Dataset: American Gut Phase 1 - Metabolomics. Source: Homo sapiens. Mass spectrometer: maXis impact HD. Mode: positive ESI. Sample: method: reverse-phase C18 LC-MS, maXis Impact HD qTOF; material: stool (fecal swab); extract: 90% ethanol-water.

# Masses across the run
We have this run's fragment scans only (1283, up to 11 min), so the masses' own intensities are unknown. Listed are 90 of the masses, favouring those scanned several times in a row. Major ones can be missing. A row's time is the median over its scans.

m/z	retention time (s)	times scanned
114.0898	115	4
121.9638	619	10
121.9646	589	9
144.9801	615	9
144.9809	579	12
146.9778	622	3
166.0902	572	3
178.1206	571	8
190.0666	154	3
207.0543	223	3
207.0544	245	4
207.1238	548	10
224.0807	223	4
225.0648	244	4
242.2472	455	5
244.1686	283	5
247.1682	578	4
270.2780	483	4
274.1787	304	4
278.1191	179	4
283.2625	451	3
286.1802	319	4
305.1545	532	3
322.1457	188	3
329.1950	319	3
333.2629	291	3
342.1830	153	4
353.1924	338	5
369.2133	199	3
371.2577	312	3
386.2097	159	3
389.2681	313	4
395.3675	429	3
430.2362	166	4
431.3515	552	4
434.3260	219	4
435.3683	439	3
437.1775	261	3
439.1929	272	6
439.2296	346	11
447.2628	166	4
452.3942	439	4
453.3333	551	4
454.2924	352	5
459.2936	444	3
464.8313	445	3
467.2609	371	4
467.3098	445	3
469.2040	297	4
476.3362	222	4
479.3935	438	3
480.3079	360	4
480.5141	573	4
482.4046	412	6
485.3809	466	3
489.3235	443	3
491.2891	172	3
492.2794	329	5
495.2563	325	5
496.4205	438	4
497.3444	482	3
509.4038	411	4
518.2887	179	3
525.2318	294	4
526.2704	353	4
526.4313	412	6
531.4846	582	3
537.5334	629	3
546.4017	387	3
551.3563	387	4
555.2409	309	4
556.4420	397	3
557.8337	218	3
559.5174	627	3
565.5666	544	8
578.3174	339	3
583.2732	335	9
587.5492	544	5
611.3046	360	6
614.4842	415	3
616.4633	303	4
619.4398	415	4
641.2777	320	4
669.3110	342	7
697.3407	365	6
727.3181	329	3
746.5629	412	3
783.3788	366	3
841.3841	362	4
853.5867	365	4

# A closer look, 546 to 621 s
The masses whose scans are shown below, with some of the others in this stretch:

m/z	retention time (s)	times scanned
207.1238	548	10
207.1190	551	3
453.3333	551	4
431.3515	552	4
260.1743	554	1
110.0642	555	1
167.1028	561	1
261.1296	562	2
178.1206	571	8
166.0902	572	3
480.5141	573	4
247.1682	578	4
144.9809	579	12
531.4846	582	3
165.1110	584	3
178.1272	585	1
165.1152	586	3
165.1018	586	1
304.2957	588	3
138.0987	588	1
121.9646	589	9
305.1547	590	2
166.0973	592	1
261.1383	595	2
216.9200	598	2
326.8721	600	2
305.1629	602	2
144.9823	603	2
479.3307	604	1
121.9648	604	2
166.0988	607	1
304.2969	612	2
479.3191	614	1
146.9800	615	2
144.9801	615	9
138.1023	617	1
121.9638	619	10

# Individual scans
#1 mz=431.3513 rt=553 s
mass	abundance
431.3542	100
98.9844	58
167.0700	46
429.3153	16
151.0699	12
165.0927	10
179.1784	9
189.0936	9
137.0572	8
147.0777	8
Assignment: Tentative composition C28H47O3+.

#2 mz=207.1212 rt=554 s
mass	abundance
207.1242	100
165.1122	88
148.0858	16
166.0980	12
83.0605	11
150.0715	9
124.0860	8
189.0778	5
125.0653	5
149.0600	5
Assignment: Likely formula C10H14N4O ([M+H]+, ion C10H15N4O+). Estimated probability 0.80.
Annotated peaks: 207.1242 precursor; 166.0980 C8H12N3O+ loss of C2H3N; 165.1122 C8H13N4+ loss of C2H2O; 148.0858 C8H10N3+ loss of C2H5NO; 124.0860 C6H10N3+ loss of C4H5NO; 83.0605 C4H7N2+ loss of C6H8N2O

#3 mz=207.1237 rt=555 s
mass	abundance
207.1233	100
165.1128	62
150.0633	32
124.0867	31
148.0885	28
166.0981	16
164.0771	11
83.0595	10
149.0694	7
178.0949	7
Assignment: Likely formula C10H14N4O ([M+H]+, ion C10H15N4O+). A better scan would help confirm this. Estimated probability 0.73.
Annotated peaks: 207.1233 precursor; 166.0981 C8H12N3O+ loss of C2H3N; 165.1128 C8H13N4+ loss of C2H2O; 124.0867 C6H10N3+ loss of C4H5NO; 83.0595 C4H7N2+ loss of C6H8N2O

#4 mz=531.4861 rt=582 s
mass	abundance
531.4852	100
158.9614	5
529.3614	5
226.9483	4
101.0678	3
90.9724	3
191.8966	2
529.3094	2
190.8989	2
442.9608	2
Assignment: Tentative composition C32H64N2NaO2+. Another ion of the same compound would help confirm this.

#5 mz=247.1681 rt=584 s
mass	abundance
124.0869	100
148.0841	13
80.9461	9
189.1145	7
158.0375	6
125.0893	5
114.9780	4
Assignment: Tentative composition C12H19N6+. A better scan would help confirm this. Estimated probability 0.87.
Annotated peaks: 124.0869 C6H10N3+ loss of C6H9N3

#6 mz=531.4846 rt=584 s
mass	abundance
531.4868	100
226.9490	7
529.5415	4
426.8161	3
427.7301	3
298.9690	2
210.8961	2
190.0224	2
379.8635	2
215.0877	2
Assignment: Tentative composition C32H64N2NaO2+. Another ion of the same compound would help confirm this.

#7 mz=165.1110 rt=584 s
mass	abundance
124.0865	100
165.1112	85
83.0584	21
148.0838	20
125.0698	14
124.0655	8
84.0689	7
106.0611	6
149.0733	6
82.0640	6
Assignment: Precursor loses NH3 to 148.0838. Ranked ion formulas (unconfirmed): C6H14N4Na+ 0.21. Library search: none.

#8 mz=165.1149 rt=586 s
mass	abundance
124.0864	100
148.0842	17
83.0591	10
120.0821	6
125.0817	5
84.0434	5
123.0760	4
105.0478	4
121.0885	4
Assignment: By mass alone: 125.0817 C5H9N4+, 124.0864 C6H10N3+. No formula scored well. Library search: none.

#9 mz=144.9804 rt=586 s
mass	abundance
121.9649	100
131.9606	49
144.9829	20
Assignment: Reads as inorganic or metal-containing ion. Estimated probability 0.80.

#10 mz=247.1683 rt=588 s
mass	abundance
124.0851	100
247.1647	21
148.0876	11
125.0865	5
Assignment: Tentative composition C12H19N6+. A better scan would help confirm this. Much of the strong signal is not assigned to this ion.

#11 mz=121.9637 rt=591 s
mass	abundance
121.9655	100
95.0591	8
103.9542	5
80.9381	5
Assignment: Reads as inorganic or metal-containing ion. Estimated probability 0.80.

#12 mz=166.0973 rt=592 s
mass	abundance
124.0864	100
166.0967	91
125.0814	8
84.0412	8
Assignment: Likely formula C8H11N3O ([M+H]+, ion C8H12N3O+). A better scan would help confirm this. Estimated probability 0.91.
Annotated peaks: 166.0967 precursor; 124.0864 C6H10N3+ loss of C2H2O
Chance of each structure for C8H11N3O [M+H]+: CC(=O)Nc1cnc(C)nc1C (in silico), p=7%; N-(2,5-dimethylpyrimidin-4-yl)acetamide, CC(=O)Nc1nc(C)ncc1C (in silico), p=6%; N-(4,6-dimethylpyrimidin-2-yl)acetamide, CC(=O)Nc1nc(C)cc(C)n1, p=5%; 1-(4,6-dimethyl-1,3,5-triazin-2-yl)propan-2-one, CC(=O)Cc1nc(C)nc(C)n1, p=5%; other, p=77%

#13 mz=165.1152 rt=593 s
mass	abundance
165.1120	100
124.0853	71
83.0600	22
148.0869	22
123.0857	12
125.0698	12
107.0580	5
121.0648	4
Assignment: By mass alone: 121.0648 C8H9O+. No formula scored well. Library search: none.

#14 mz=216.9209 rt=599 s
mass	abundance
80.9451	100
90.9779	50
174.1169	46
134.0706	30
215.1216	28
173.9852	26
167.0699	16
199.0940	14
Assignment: Probably not a sample metabolite as such: salt cluster ion, C2O2ClF3Na3+. A better scan would help confirm this. Estimated probability 0.92.

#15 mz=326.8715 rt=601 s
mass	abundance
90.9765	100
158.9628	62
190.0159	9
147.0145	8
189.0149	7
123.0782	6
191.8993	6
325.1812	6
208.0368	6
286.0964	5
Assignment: Reads as inorganic or metal-containing ion. A better scan would help confirm this. Estimated probability 0.73.

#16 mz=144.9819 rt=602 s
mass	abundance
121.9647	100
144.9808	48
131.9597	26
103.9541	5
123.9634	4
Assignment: Reads as inorganic or metal-containing ion. Estimated probability 0.80.

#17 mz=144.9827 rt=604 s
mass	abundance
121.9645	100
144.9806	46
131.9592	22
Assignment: Reads as inorganic or metal-containing ion. Estimated probability 0.80.

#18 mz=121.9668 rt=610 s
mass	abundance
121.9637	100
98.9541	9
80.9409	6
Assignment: Reads as inorganic or metal-containing ion. A better scan would help confirm this. Estimated probability 0.71.

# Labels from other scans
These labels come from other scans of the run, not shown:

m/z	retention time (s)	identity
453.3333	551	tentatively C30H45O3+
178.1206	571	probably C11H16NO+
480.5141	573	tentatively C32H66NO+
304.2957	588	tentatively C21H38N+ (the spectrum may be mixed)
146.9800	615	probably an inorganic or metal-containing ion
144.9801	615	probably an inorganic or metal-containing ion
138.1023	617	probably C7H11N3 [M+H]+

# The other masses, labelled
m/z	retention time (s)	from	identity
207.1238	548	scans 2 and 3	probably C10H14N4O [M+H]+
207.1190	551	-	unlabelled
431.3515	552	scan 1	tentatively C28H47O3+
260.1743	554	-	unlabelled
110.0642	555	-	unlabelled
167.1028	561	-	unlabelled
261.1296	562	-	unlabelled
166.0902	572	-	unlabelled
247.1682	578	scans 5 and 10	tentatively C12H19N6+
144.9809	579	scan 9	probably an inorganic or metal-containing ion
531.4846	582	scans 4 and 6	tentatively C32H64N2NaO2+
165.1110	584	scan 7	unlabelled
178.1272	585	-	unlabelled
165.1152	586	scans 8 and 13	unlabelled
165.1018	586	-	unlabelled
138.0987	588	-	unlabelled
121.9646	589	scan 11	probably an inorganic or metal-containing ion
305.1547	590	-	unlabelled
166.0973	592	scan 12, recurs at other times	probably C8H11N3O [M+H]+ (perhaps background, or a peak's tail)
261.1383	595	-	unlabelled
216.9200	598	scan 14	probably a salt cluster ion
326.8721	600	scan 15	probably an inorganic or metal-containing ion
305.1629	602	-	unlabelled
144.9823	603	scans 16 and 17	probably an inorganic or metal-containing ion
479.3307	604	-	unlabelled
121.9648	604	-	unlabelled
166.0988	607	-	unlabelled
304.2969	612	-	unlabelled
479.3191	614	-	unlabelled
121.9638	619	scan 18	probably an inorganic or metal-containing ion